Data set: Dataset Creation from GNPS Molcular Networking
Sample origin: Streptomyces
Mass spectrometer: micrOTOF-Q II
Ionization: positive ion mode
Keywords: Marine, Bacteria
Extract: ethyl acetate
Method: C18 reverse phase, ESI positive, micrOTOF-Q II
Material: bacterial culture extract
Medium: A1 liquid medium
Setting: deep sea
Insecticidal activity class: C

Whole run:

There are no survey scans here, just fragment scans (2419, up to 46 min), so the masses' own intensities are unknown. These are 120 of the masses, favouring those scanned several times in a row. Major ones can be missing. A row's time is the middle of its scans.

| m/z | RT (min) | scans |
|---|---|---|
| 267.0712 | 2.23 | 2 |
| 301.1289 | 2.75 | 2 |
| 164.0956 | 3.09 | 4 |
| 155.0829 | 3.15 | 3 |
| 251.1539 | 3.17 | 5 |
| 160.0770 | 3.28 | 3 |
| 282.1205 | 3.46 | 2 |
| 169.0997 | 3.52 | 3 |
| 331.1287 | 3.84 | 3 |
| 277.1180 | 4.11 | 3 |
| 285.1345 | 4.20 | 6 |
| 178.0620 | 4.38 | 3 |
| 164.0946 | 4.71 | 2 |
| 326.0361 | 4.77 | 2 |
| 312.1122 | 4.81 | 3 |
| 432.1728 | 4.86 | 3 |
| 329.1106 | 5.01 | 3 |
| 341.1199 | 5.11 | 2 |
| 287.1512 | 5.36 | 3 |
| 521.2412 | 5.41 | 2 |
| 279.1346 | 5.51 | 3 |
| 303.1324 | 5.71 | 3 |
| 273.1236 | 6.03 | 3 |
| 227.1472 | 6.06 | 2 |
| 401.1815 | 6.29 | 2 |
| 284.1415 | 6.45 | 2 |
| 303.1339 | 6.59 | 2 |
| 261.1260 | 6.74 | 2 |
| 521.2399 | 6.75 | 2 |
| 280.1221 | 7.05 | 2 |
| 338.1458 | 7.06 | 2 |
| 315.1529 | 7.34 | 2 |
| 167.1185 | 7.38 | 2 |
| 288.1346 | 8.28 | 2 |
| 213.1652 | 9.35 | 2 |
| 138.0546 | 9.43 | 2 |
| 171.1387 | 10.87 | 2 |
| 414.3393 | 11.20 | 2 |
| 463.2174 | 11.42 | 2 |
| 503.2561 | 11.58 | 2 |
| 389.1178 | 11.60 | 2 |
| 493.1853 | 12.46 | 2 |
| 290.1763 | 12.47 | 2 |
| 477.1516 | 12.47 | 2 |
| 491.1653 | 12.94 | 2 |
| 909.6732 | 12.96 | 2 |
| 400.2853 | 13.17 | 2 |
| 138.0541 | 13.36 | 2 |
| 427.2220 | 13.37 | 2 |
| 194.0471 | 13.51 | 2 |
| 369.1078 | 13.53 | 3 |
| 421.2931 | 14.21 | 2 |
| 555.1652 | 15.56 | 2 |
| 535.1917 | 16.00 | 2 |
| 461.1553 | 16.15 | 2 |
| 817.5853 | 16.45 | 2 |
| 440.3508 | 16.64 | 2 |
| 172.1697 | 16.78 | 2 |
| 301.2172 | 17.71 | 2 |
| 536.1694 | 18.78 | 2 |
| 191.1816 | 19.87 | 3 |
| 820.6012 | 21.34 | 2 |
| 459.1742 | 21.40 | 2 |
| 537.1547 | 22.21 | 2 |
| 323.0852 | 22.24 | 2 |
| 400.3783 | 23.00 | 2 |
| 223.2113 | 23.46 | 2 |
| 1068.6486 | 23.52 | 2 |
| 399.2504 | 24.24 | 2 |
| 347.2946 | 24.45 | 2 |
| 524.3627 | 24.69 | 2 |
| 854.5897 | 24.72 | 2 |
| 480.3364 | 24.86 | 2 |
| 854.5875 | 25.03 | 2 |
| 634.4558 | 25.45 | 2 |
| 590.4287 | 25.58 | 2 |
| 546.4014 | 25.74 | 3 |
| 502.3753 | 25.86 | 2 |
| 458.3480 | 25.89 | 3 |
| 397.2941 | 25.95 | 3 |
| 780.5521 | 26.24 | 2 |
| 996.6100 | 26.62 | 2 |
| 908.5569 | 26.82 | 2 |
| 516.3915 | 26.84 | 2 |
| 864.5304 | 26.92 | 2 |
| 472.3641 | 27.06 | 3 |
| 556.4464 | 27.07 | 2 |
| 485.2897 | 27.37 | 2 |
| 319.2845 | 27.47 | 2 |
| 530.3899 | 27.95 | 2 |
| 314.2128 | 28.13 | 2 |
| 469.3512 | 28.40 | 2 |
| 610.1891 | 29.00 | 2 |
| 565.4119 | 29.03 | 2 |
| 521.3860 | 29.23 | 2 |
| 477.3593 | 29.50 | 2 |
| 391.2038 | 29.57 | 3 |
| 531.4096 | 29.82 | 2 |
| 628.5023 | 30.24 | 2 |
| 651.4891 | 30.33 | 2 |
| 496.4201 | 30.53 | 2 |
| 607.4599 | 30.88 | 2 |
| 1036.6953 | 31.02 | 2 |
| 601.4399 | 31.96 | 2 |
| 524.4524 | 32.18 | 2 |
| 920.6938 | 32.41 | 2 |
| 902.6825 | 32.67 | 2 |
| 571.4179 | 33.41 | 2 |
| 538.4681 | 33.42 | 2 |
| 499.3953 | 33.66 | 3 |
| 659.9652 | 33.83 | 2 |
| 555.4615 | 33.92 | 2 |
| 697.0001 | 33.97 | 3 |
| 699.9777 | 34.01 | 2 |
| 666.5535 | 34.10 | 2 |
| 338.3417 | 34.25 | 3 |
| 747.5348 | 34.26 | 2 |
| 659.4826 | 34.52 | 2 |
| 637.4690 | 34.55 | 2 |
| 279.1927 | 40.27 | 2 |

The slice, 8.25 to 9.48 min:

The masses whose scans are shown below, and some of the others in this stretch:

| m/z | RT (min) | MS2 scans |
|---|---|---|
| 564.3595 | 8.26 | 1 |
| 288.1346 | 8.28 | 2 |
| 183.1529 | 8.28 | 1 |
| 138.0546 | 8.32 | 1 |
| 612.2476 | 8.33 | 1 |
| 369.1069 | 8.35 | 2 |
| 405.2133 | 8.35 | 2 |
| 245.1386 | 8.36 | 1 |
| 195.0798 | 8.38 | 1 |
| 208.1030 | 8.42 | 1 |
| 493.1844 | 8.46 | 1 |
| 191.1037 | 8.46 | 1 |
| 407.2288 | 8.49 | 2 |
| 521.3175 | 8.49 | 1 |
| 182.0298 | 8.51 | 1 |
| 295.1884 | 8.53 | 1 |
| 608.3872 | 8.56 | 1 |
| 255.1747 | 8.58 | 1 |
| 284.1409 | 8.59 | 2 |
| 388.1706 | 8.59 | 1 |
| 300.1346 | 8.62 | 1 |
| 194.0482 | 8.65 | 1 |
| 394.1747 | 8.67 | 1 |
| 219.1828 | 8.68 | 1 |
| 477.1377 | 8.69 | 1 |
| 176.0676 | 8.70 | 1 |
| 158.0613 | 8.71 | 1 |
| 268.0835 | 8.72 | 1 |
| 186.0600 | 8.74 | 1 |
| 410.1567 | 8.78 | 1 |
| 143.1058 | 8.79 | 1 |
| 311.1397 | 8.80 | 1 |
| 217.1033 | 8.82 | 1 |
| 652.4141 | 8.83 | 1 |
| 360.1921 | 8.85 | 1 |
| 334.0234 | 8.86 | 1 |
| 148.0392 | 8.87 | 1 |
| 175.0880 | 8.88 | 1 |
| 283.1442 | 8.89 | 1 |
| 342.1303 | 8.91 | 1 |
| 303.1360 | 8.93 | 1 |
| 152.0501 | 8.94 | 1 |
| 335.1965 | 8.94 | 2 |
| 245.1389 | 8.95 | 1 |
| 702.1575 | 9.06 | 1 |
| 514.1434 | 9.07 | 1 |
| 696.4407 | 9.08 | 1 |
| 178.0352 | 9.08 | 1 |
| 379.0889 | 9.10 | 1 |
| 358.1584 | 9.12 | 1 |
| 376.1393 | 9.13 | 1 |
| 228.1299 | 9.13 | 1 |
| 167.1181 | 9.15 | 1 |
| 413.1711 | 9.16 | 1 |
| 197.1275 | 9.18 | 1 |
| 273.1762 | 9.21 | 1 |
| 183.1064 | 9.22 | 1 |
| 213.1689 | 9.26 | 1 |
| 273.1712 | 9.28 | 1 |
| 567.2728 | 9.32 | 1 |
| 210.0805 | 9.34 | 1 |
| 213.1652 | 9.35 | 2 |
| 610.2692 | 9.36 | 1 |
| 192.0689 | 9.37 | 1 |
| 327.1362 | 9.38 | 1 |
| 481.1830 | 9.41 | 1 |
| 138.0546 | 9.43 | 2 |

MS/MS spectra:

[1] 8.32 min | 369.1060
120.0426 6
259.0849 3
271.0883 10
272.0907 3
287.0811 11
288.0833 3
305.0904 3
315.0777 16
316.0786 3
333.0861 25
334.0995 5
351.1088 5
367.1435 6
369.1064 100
Neutral losses: CH2O2 + H2O to 305.0904. Formula candidates: C12H22N2O9P+ 0.10. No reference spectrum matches.

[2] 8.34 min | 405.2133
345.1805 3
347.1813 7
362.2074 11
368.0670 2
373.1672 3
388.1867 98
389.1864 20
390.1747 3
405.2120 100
Neutral losses: NH3 to 388.1867, HNCO to 362.2074. Formula candidates: C18H30N4NaO5+ 0.09. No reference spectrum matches.

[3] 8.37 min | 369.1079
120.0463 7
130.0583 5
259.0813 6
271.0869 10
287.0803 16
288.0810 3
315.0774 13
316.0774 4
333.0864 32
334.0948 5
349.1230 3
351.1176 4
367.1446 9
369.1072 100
Neutral losses: 2 H2O to 333.0864, 3 H2O to 315.0774. No formula scored well. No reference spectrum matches.

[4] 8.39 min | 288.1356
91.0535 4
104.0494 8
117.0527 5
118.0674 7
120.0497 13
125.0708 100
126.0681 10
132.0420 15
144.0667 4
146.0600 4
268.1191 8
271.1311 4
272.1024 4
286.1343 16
Best ion formula, uncertain: C15H18N3O3+. A better scan would help confirm this. (p = 0.77)

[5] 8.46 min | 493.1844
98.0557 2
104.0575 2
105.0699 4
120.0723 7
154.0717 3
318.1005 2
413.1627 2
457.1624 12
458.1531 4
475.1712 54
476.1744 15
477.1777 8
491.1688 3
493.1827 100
Neutral losses: H2O to 475.1712, 2 H2O to 457.1624. No formula scored well. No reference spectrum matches.

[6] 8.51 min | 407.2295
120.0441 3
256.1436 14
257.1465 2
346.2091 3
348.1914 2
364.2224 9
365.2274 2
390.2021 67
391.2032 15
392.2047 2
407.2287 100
Neutral losses: NH3 to 390.2021, HNCO to 364.2224. Fragments: 390.2021 C20H28N3O5+, 364.2224 C19H30N3O4+, 256.1436 C15H18N3O+. Best ion formula, uncertain: C20H31N4O5+. (p = 0.66)

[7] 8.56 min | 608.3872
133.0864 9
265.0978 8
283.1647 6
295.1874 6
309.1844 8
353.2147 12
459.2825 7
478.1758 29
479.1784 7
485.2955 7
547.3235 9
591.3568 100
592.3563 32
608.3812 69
Neutral losses: NH3 to 591.3568. Best ion formula, uncertain: C26H58NO14+. A better scan would help confirm this. (p = 0.72)

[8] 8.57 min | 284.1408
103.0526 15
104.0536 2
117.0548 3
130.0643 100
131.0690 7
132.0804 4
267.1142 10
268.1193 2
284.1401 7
Neutral losses: NH3 to 267.1142. Peaks explained: 267.1142 C16H15N2O2+, 130.0643 C9H8N+, 103.0526 C8H7+. Tentatively cyclo(L-Trp-L-Pro), O=C1NC(Cc2c[nH]c3ccccc23)C(=O)N2CCCC12 or a related isomer (C16H17N3O2, [M+H]+). (p = 0.54).
Candidates for C16H17N3O2 [M+H]+, with the chance of each:
  cyclo(L-Trp-L-Pro), O=C1NC(Cc2c[nH]c3ccccc23)C(=O)N2CCCC12 46%
  other 54%

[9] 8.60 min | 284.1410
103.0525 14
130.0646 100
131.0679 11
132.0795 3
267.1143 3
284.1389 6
Fragment formulas: 130.0646 C9H8N+, 103.0525 C8H7+. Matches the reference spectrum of cyclo(L-Trp-L-Pro). Formula C16H17N3O2, ion [M+H]+, structure C1CCN2C(=O)C(Cc3c[nH]c4ccccc34)NC(=O)C12. Compound class: Carboxylic acids and derivatives.

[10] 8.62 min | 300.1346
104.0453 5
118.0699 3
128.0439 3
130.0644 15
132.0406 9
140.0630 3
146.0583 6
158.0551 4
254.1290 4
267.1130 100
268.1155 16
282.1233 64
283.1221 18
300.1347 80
Neutral losses: H2O to 282.1233. Fragments: 282.1233 C16H16N3O2+, 146.0583 C9H8NO+, 132.0406 C3H6N3O3+, 130.0644 C9H8N+. Ion C16H18N3O3+, likely [M+H]+ of C16H17N3O3; structure open.

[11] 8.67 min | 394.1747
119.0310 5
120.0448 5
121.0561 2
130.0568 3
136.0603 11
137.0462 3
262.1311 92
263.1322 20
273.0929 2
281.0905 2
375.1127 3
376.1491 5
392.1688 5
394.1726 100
Neutral losses: C5H8O4 to 262.1311. No formula scored well. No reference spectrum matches. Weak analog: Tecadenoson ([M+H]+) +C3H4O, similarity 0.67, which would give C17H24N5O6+.

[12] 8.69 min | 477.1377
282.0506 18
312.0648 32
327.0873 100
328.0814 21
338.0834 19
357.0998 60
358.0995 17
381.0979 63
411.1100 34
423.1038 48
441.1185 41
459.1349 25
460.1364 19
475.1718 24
Neutral losses: 3 H2O to 423.1038. Fragment formulas: 441.1185 C23H21O9+, 423.1038 C23H19O8+, 411.1100 C22H19O8+, 381.0979 C21H17O7+. Tentatively COc1cc(-c2cc(=O)c3c(O)c(C4OC(CO)C(O)C(O)C4O)c(OC)cc3o2)ccc1O or a related isomer (C23H24O11, [M+H]+). (p = 0.58).
Candidates for C23H24O11 [M+H]+, with the chance of each:
  COc1ccc(-c2cc(=O)c3c(O)c(C4OC(CO)C(O)C(O)C4O)c(OC)cc3o2)cc1O 5%
  COc1cc(-c2cc(=O)c3c(O)c(C4OC(CO)C(O)C(O)C4O)c(OC)cc3o2)ccc1O 5%
  other 90%

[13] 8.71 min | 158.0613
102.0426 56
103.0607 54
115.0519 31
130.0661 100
Neutral losses: CO to 130.0661. Ion C10H8NO+, likely [M+H]+ of C10H7NO; structure open. A better scan would help confirm this. (p = 0.73)

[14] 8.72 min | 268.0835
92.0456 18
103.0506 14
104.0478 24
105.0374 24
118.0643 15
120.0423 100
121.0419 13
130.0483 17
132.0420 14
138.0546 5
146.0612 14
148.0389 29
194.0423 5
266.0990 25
No formula scored well. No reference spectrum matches.

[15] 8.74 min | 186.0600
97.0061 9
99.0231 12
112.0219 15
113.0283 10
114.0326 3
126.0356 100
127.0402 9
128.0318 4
Assigned product ions: 126.0356 C6H8NS+, 112.0219 C5H6NS+. Ion C8H12NO2S+, likely [M+H]+ of C8H11NO2S; structure open. (p = 0.85).
Candidates for C8H11NO2S [M+H]+, with the chance of each:
  CC(=O)OCCc1scnc1C 49%
  other 51%

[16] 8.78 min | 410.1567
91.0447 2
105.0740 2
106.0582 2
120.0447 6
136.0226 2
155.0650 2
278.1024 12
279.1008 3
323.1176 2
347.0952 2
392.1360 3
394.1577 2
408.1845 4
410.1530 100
No formula scored well. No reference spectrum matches.

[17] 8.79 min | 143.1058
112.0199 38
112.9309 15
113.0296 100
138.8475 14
Best ion formula, uncertain: C8H15O2+. Some main peaks are unassigned, so the spectrum may be mixed.

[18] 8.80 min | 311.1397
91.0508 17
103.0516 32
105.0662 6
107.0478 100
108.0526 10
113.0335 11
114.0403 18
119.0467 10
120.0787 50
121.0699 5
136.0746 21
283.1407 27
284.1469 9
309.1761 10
Neutral losses: CO to 283.1407. Fragment formulas: 120.0787 C8H10N+, 107.0478 C7H7O+. Likely cyclo(L-Tyr-Phe), O=C1NC(Cc2ccc(O)cc2)C(=O)NC1Cc1ccccc1 or a close isomer (C18H18N2O3, [M+H]+). (p = 0.73) Class: Carboxylic acids and derivatives.

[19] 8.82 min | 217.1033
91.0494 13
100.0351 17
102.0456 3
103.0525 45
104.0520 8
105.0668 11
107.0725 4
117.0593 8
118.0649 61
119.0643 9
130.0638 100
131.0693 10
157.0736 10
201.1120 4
Formula candidates: C9H17N2O2S+ 0.10. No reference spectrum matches.

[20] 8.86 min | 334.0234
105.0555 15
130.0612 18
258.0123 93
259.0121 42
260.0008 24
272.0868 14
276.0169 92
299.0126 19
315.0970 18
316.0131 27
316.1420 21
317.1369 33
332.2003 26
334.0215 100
Neutral losses: H2O to 316.0131. Formula candidates: C11H14NO7P2+ 0.17. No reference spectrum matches.

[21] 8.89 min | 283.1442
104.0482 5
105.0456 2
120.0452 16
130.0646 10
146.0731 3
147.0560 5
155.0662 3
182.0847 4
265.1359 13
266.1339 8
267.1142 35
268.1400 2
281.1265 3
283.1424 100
Fragments: 267.1142 C16H15N2O2+, 130.0646 C9H8N+, 120.0452 C7H6NO+, 104.0482 C7H6N+. Ion C17H19N2O2+, likely [M+H]+ of C17H18N2O2; structure open. (p = 0.91)

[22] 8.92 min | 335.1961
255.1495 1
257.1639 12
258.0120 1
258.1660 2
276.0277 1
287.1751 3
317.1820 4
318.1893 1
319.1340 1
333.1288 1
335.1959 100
Neutral losses: H2O to 317.1820. Assigned product ions: 317.1820 C18H25N2O3+, 287.1751 C17H23N2O2+, 257.1639 C16H21N2O+, 255.1495 C16H19N2O+. Best ion formula, uncertain: C18H27N2O4+. (p = 0.57).
Candidates for C18H26N2O4 [M+H]+, with the chance of each:
  Cc1cc2c3c(c1C)C(C)(C)CCN3C(=O)C(O)N2CC(O)CO 10%
  other 90%

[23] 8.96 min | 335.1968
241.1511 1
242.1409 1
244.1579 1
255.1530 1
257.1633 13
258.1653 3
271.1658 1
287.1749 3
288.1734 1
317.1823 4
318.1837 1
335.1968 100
Neutral losses: H2O to 317.1823. Assigned product ions: 317.1823 C18H25N2O3+, 257.1633 C16H21N2O+. Best ion formula, uncertain: C18H27N2O4+. (p = 0.57).
Candidates for C18H26N2O4 [M+H]+, with the chance of each:
  Cc1cc2c3c(c1C)C(C)(C)CCN3C(=O)C(O)N2CC(O)CO 10%
  other 90%

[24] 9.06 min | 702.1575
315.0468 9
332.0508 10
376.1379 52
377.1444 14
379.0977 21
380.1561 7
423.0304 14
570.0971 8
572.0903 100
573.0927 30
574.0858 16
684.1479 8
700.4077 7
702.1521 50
Formula candidates: C32H33NO15P+ 0.77; C39H28NO12+ 0.21. Top candidate: [M+H]+ of C32H32NO15P. If C32H33NO15P+: peaks explained: 684.1479 C32H31NO14P+, 572.0903 C26H23NO12P+. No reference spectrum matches.

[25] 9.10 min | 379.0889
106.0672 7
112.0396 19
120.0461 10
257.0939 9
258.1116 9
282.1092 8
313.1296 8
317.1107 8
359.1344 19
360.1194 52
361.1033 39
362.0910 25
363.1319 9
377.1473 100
Small ions: 112.0396 C5H6NO2+. No formula scored well. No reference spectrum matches.

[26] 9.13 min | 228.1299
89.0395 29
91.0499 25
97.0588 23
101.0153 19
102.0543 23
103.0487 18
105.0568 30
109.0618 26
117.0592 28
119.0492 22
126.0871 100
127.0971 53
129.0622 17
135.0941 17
Small ions: 102.0543 C4H8NO2+. No formula scored well. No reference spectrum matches.

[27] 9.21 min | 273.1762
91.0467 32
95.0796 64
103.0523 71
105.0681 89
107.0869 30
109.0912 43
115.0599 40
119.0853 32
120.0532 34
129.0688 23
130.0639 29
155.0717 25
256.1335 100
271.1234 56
Small ions: 107.0869 C8H11+. No formula scored well. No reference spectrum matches.

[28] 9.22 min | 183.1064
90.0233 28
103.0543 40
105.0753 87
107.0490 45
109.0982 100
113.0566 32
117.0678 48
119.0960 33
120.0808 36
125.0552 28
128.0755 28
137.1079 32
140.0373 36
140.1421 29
No formula scored well. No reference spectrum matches.

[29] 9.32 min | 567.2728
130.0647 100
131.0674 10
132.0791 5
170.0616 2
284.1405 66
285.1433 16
Ion formula C32H35N6O4+; adduct and structure open. (p = 1.00)

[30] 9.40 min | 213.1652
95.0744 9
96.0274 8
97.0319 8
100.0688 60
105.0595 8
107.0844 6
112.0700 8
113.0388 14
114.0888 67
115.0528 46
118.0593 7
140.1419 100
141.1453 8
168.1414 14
Neutral losses: CH3NO to 168.1414. No formula scored well. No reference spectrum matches.

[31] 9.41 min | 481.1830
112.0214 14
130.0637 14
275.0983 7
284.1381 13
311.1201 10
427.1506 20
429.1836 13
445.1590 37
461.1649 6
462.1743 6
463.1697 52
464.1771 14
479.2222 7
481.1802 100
Neutral losses: H2O to 463.1697, 2 H2O to 445.1590, 3 H2O to 427.1506. No formula scored well. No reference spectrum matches.

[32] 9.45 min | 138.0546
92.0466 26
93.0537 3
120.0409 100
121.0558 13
Ion formula C7H8NO2+; adduct and structure open.

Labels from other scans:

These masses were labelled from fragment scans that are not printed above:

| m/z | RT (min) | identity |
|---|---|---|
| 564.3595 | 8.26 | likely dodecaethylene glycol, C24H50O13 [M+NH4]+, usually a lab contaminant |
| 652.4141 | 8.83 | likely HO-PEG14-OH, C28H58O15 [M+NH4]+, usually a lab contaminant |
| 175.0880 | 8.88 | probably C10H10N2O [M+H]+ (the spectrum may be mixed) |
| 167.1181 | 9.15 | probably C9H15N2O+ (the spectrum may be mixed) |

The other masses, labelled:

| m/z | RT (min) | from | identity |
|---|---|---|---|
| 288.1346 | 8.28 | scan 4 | tentatively C15H18N3O3+ |
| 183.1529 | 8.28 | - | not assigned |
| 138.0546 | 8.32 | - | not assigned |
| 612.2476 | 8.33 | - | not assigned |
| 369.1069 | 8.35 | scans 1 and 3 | not assigned |
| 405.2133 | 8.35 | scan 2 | not assigned |
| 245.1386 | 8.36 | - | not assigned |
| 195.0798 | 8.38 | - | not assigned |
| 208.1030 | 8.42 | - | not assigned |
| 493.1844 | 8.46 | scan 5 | not assigned |
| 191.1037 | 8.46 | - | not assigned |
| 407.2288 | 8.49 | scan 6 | tentatively C20H31N4O5+ |
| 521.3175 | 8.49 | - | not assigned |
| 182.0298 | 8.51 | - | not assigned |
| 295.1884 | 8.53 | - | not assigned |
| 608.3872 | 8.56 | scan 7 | tentatively C26H58NO14+ |
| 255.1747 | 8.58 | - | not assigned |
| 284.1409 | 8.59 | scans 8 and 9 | putatively cyclo(L-Trp-L-Pro), C16H17N3O2 [M+H]+ |
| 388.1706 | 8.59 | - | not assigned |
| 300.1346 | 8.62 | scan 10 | probably C16H17N3O3 [M+H]+ |
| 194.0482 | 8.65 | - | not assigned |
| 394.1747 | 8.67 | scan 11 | not assigned |
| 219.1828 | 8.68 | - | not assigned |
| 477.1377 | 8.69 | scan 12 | tentatively COc1cc(-c2cc(=O)c3c(O)c(C4OC(CO)C(O)C(O)C4O)c(OC)cc3o2)ccc1O or an isomer, C23H24O11 [M+H]+ |
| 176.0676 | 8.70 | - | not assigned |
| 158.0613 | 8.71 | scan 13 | probably C10H7NO [M+H]+ |
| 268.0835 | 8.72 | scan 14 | not assigned |
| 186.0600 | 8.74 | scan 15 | probably C8H11NO2S [M+H]+ |
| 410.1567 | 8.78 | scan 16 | not assigned |
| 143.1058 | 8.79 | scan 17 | tentatively C8H15O2+ (the spectrum may be mixed) |
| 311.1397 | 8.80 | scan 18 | likely cyclo(L-Tyr-Phe) or an isomer, C18H18N2O3 [M+H]+ |
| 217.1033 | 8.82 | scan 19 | not assigned |
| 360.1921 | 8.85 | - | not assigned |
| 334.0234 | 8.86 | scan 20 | not assigned |
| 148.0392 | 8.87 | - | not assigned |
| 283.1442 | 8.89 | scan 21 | probably C17H18N2O2 [M+H]+ |
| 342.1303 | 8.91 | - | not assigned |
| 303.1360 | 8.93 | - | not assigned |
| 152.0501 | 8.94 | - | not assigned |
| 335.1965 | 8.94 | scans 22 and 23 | tentatively C18H27N2O4+ |
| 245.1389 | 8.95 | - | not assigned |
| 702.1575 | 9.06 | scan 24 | not assigned |
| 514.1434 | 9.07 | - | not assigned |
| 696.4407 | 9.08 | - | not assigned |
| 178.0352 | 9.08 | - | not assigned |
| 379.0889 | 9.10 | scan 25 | not assigned |
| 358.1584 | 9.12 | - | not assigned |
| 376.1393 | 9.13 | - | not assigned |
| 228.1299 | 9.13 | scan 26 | not assigned |
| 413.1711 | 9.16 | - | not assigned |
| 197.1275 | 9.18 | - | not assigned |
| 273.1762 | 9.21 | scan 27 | not assigned |
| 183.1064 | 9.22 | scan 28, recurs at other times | not assigned (perhaps background, or a peak's tail) |
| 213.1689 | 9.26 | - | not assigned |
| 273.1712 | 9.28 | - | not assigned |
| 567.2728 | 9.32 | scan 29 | C32H35N6O4+ |
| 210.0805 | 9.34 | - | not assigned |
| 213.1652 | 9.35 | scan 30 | not assigned |
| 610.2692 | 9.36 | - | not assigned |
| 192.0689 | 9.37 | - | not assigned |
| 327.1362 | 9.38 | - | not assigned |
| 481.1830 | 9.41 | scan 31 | not assigned |
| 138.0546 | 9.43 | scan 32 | probably C7H8NO2+ |